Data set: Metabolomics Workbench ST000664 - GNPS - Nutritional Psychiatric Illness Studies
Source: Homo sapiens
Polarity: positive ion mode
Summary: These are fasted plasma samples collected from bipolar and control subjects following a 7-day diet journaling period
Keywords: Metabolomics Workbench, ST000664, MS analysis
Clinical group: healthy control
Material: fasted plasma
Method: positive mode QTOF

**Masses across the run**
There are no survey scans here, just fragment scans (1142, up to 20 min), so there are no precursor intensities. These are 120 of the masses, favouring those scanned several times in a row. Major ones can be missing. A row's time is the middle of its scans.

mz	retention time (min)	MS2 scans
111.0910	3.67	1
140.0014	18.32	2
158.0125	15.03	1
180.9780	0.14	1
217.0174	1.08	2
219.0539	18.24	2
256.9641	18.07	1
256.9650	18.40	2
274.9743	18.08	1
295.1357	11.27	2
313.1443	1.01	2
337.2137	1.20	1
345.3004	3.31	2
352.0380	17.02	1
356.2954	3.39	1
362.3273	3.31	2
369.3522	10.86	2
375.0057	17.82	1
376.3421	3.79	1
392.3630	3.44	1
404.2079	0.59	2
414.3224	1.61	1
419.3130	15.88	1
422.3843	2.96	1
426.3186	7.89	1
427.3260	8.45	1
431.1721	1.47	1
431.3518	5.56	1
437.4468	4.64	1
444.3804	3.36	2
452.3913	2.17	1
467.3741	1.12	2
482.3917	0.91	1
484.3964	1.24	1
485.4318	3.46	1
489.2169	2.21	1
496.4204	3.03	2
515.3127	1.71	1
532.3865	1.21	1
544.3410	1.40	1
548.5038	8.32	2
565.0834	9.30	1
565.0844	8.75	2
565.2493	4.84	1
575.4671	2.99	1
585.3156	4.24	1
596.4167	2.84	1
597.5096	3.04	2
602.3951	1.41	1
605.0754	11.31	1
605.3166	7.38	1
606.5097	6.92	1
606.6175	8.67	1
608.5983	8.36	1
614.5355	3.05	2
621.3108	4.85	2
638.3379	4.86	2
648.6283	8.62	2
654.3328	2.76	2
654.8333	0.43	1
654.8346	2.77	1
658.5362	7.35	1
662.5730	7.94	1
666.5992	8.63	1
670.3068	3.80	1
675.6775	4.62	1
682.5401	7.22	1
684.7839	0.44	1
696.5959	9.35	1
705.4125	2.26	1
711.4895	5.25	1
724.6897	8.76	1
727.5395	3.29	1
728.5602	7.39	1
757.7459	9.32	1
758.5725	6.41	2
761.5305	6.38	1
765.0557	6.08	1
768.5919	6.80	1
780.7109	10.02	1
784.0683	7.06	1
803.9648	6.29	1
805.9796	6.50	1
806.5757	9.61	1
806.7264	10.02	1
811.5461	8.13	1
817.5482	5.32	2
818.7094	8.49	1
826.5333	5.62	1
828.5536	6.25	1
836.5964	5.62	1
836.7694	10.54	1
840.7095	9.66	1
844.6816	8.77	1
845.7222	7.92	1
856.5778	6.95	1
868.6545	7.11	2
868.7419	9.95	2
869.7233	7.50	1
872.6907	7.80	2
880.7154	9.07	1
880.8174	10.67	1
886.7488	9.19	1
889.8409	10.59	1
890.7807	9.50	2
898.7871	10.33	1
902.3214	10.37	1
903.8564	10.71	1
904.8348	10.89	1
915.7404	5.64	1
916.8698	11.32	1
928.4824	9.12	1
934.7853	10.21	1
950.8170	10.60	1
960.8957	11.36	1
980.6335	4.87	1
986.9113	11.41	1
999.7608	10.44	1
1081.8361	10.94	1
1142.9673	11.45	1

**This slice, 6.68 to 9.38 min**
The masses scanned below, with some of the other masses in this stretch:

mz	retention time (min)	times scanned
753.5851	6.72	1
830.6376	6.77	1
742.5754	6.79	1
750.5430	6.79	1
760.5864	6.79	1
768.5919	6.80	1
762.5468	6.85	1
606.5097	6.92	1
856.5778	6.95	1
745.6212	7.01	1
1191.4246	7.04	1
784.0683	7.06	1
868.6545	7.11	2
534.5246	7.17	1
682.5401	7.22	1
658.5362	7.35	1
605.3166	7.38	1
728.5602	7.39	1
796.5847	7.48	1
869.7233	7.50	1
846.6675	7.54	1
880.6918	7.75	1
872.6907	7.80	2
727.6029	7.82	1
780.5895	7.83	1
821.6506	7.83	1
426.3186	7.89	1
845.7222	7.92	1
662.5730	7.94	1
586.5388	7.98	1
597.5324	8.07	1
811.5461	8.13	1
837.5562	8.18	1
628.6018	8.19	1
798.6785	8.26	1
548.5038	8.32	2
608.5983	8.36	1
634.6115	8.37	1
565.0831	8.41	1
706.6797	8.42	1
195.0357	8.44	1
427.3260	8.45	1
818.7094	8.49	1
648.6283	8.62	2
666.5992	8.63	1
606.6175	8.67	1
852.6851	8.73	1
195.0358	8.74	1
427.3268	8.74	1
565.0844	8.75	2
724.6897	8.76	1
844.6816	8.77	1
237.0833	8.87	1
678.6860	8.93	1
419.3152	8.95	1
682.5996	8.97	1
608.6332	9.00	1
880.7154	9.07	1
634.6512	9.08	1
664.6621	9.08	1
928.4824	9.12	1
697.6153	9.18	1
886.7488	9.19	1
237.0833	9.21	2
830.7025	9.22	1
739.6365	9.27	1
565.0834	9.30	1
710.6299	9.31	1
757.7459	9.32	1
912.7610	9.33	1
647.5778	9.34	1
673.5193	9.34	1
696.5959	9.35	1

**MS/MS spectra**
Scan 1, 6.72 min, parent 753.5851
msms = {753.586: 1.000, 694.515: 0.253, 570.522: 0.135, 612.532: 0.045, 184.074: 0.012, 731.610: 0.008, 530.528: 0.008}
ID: [M+Na]+ of SM 36:1;O2, C41H83N2O6P.
Peaks:
694.515: C38H74NNaO6P+ (loss of C3H9N)
753.586: C41H83N2NaO6P+ (precursor)

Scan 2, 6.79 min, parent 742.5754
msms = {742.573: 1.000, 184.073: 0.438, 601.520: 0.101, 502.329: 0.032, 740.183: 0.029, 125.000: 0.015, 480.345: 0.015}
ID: ether phosphatidylcholine; PC O-34:3; C42H80NO7P; [M+H]+.
Peaks:
184.073: C5H15NO4P+
502.329: C26H49NO6P+
601.520: C39H69O4+
742.573: C42H81NO7P+ (precursor)

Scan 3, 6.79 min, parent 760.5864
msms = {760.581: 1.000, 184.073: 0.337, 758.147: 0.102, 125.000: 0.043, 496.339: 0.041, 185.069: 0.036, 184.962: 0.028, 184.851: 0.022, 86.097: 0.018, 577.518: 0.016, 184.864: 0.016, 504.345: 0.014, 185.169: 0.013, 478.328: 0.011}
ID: Level 3: PC 34:1 | C42H82NO8P | [M+H]+.
Peaks:
86.097: C5H12N+
125.000: C2H6O4P+
184.073: C5H15NO4P+
496.339: C24H51NO7P+
504.345: C26H51NO6P+
760.581: C42H83NO8P+ (precursor)

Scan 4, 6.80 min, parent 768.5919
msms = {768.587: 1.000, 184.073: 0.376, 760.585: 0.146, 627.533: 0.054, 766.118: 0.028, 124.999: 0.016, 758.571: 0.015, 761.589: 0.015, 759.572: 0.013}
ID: Level 3: PC O-36:4 | C44H82NO7P | [M+H]+.
Peaks:
124.999: C2H6O4P+
184.073: C5H15NO4P+
768.587: C44H83NO7P+ (precursor)

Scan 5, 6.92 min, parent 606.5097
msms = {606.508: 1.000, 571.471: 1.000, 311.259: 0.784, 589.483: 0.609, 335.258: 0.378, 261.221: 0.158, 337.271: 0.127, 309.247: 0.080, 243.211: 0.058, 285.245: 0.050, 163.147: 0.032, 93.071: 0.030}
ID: Fragments are those of a diacylglycerol. Mass fits DG 16:1_18:3, C37H64O5, as [M+NH4]+. Double-bond positions are not determined.
Peaks:
243.211: C18H27+
261.221: C18H29O+
285.245: C17H33O3+
311.259: C19H35O3+
335.258: C21H35O3+
571.471: C37H63O4+ (loss of H2O + NH3)
589.483: C37H65O5+ (loss of NH3)
606.508: C37H68NO5+ (precursor)

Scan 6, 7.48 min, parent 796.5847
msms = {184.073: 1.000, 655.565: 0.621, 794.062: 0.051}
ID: The ion is C45H83NO8P+.
Peaks:
184.073: C5H15NO4P+
655.565: C43H75O4+

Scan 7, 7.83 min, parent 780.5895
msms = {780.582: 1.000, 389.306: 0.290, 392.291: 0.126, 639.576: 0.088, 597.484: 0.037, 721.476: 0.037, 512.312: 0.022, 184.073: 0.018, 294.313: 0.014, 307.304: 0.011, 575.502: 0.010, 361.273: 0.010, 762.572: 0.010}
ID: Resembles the [M+H]+ spectrum of PE O-40:7 (m/z 776.5589); the precursor differs by +H4. So [M+H]+ of C45H82NO7P. Treat the relationship as a lead only.
Peaks:
184.073: C5H15NO4P+
389.306: C25H41O3+
392.291: C20H43NO4P+
512.312: C27H47NO6P+
639.576: C43H75O3+

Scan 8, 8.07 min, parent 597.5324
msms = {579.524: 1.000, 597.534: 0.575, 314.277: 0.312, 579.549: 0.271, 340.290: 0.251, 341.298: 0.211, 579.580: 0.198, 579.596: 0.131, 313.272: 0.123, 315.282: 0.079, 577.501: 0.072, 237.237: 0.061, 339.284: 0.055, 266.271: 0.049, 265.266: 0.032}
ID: Ion formula probably C37H71O5+. The selected precursor is its M+2 isotope peak.

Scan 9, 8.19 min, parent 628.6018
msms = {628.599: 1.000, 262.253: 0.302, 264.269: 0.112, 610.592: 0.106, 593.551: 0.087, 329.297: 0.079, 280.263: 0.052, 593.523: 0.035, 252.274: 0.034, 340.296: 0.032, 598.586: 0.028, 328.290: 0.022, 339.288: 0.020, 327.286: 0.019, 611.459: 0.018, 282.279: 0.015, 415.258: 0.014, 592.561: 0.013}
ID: The ion is C42H78NO2+.
Peaks:
262.253: C18H32N+
264.269: C18H34N+
280.263: C18H34NO+
282.279: C18H36NO+
610.592: C42H76NO+ (loss of H2O)
628.599: C42H78NO2+ (precursor)

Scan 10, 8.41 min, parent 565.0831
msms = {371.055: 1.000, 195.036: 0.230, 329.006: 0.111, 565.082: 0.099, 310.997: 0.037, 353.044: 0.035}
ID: Formula candidates: C16H27N2O16P2+, score 0.17. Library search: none.

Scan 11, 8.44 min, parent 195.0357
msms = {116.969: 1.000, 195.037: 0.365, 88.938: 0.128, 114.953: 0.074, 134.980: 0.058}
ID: Reads as inorganic or metal-containing ion.

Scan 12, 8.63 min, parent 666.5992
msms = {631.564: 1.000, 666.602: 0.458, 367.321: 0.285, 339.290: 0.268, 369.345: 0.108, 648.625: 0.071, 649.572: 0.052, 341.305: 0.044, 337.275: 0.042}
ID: Likely formula C41H76O5 ([M+NH4]+, ion C41H80NO5+).
Peaks:
337.275: C21H37O3+
339.290: C21H39O3+
341.305: C21H41O3+
367.321: C23H43O3+
631.564: C41H75O4+ (loss of H2O + NH3)
666.602: C41H80NO5+ (precursor)

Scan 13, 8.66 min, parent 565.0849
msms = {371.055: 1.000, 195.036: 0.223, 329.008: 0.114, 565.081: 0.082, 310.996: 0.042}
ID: Formula candidates: C27H22N2O8PS+, score 0.09. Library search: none.

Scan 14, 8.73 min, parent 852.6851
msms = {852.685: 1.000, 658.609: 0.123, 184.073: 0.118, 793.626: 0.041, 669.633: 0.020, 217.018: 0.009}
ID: Level 3: PC O-42:4 | C50H94NO7P | [M+H]+.
Peaks:
184.073: C5H15NO4P+
852.685: C50H95NO7P+ (precursor)

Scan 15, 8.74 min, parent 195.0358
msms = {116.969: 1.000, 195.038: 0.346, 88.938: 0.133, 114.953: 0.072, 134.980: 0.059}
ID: Reads as inorganic or metal-containing ion.

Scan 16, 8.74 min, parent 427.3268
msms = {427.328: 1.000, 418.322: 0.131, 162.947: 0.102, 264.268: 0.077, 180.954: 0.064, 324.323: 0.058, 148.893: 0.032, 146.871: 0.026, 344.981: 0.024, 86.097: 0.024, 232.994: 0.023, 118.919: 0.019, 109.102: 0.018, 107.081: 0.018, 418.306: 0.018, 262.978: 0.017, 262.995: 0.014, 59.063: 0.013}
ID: By mass alone: 109.102 C8H13+, 107.081 C3H11N2O2+, 86.097 C5H12N+. No formula scored well. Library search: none.

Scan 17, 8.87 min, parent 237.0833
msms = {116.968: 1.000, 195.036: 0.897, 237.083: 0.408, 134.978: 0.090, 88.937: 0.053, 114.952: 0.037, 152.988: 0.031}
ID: Reads as inorganic or metal-containing ion.

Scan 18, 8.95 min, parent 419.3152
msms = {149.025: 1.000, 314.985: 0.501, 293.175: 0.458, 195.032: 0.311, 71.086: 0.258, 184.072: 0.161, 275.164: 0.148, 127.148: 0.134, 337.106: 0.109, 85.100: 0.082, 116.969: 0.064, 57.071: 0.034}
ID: Likely Diisononyl phthalate, CC(C)CCCCCCOC(=O)c1ccccc1C(=O)OCCCCCCC(C)C or a close isomer (C26H42O4, [M+H]+).
Candidates for C26H42O4 [M+H]+, with the chance of each:
26% Diisononyl phthalate, CC(C)CCCCCCOC(=O)c1ccccc1C(=O)OCCCCCCC(C)C
7% Bis(3,5,5-trimethylhexyl) phthalate, CC(CCOC(=O)c1ccccc1C(=O)OCCC(C)CC(C)(C)C)CC(C)(C)C
4% Dinonyl phthalate, CCCCCCCCCOC(=O)c1ccccc1C(=O)OCCCCCCCCC
63% other
Peaks:
71.086: C5H11+
127.148: C9H19+
149.025: C8H5O3+
275.164: C17H23O3+
293.175: C17H25O4+

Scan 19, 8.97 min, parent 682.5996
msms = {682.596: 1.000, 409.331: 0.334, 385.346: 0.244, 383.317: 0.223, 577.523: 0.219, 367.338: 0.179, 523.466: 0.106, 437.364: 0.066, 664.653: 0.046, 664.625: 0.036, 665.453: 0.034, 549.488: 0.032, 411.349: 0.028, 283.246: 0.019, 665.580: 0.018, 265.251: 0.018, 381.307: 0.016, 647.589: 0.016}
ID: The ion is C41H80NO6+.
Peaks:
265.251: C18H33O+
367.338: C27H43+
383.317: C23H43O4+
409.331: C25H45O4+
411.349: C25H47O4+
437.364: C27H49O4+
549.488: C35H65O4+
577.523: C37H69O4+
682.596: C41H80NO6+ (precursor)

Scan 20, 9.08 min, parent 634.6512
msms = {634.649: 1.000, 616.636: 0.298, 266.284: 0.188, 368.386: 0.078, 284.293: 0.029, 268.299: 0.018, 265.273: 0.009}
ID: The ion is C42H84NO2+.
Peaks:
266.284: C18H36N+
268.299: C18H38N+
616.636: C42H82NO+ (loss of H2O)
634.649: C42H84NO2+ (precursor)

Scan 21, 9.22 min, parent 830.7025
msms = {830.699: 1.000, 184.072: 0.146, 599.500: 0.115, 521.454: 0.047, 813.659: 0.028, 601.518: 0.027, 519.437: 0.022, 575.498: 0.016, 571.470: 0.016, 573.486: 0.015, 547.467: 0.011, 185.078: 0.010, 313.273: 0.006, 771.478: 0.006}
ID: Level 3: PC O-40:1 | C48H96NO7P | [M+H]+.
Peaks:
313.273: C19H37O3+
521.454: C33H61O4+
830.699: C48H97NO7P+ (precursor)

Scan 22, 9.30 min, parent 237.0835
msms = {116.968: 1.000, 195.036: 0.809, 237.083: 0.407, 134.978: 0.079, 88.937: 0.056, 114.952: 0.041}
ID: Reads as inorganic or metal-containing ion.

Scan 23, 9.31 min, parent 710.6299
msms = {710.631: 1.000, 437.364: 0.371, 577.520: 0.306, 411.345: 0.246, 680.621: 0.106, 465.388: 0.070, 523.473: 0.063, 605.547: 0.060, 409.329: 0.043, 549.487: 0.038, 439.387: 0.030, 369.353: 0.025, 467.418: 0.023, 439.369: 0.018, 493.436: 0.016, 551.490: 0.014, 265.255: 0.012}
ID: The ion is C43H84NO6+.
Peaks:
369.353: C27H45+
409.329: C25H45O4+
411.345: C25H47O4+
437.364: C27H49O4+
523.473: C33H63O4+
549.487: C35H65O4+
577.520: C37H69O4+
680.621: C42H82NO5+ (loss of CH2O)
710.631: C43H84NO6+ (precursor)

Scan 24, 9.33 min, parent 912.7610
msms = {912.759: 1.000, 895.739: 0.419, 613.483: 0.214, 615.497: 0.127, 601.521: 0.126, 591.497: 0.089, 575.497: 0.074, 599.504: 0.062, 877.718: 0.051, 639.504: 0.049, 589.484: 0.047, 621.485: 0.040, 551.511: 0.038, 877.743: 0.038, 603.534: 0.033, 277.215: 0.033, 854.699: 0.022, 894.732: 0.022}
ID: Ion formula probably C57H102NO7+.
Peaks:
277.215: C18H29O2+
589.484: C37H65O5+
591.497: C37H67O5+
599.504: C39H67O4+
601.521: C39H69O4+
603.534: C39H71O4+
613.483: C39H65O5+
615.497: C39H67O5+
639.504: C41H67O5+
895.739: C57H99O7+ (loss of NH3)
912.759: C57H102NO7+ (precursor)

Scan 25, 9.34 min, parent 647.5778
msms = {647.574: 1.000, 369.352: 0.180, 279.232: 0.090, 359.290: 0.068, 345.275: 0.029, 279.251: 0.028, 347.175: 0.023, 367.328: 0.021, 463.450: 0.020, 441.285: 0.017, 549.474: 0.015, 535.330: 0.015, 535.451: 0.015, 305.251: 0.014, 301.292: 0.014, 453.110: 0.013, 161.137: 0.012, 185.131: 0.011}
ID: Likely formula C45H74O2 ([M+H]+, ion C45H75O2+).
Peaks:
279.232: C18H31O2+
301.292: C22H37+
369.352: C27H45+
463.450: C31H59O2+
535.451: C37H59O2+
647.574: C45H75O2+ (precursor)

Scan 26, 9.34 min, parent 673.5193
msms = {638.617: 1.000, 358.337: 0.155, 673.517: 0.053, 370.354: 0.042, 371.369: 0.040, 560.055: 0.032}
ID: Reads as inorganic or metal-containing ion.

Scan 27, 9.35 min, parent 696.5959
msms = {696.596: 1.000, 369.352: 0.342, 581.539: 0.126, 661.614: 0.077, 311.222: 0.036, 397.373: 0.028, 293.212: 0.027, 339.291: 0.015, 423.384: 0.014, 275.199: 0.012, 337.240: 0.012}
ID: Ion formula probably C45H78NO4+.
Peaks:
293.212: C18H29O3+
311.222: C18H31O4+
339.291: C21H39O3+
369.352: C27H45+
423.384: C27H51O3+
696.596: C45H78NO4+ (precursor)

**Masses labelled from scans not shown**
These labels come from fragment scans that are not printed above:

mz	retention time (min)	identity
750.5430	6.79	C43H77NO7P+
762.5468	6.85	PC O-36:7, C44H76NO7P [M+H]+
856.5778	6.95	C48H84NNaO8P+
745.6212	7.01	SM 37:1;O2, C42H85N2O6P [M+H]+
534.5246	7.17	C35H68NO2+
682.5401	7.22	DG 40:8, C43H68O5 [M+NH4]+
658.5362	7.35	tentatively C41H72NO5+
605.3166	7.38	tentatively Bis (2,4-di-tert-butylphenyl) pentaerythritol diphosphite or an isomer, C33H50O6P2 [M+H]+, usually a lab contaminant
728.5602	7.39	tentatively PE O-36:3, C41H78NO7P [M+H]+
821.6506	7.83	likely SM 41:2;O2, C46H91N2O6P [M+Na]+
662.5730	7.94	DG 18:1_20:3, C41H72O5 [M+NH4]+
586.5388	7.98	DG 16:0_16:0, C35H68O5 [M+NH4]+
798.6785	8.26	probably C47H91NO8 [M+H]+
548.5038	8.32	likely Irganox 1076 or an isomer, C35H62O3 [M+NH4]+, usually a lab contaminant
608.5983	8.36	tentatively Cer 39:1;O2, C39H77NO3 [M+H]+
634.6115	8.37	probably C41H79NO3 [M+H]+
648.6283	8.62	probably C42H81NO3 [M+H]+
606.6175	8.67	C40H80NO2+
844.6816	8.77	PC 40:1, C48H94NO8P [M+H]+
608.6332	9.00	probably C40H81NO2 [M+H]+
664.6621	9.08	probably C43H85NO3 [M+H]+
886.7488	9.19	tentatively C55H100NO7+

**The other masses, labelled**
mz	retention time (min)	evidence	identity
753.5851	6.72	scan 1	SM 36:1;O2, C41H83N2O6P [M+Na]+
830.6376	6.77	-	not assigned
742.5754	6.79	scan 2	PC O-34:3, C42H80NO7P [M+H]+
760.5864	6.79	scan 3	PC 34:1, C42H82NO8P [M+H]+
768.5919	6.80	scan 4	PC O-36:4, C44H82NO7P [M+H]+
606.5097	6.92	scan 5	DG 16:1_18:3, C37H64O5 [M+NH4]+
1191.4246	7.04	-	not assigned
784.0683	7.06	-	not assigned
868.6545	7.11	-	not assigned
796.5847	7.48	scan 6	C45H83NO8P+
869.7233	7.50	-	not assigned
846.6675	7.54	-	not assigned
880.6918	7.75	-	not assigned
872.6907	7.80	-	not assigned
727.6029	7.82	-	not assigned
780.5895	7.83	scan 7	probably C45H82NO7P [M+H]+
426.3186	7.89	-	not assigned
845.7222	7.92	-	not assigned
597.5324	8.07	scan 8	perhaps an isotope peak of C37H71O5+
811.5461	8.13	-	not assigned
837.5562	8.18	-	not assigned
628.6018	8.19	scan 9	C42H78NO2+
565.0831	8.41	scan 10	not assigned
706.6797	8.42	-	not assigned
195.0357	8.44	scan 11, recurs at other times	probably an inorganic or metal-containing ion (perhaps background, or a peak's tail)
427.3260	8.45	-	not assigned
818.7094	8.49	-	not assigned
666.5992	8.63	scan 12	probably C41H76O5 [M+NH4]+
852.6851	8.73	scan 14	PC O-42:4, C50H94NO7P [M+H]+
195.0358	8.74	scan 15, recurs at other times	probably an inorganic or metal-containing ion (perhaps background, or a peak's tail)
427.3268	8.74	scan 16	not assigned
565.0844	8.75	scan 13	not assigned
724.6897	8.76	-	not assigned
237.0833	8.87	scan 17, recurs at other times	probably an inorganic or metal-containing ion (perhaps background, or a peak's tail)
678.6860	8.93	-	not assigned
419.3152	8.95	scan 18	likely Diisononyl phthalate or an isomer, C26H42O4 [M+H]+, usually a lab contaminant
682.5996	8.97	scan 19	C41H80NO6+
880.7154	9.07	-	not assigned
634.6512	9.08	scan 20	C42H84NO2+
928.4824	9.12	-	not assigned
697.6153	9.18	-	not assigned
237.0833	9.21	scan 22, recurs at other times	probably an inorganic or metal-containing ion (perhaps background, or a peak's tail)
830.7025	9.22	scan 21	PC O-40:1, C48H96NO7P [M+H]+
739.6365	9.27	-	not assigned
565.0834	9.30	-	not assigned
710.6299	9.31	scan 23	C43H84NO6+
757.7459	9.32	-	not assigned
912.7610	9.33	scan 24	tentatively C57H102NO7+
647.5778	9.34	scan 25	probably C45H74O2 [M+H]+
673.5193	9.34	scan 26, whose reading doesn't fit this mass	not assigned
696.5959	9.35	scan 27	tentatively C45H78NO4+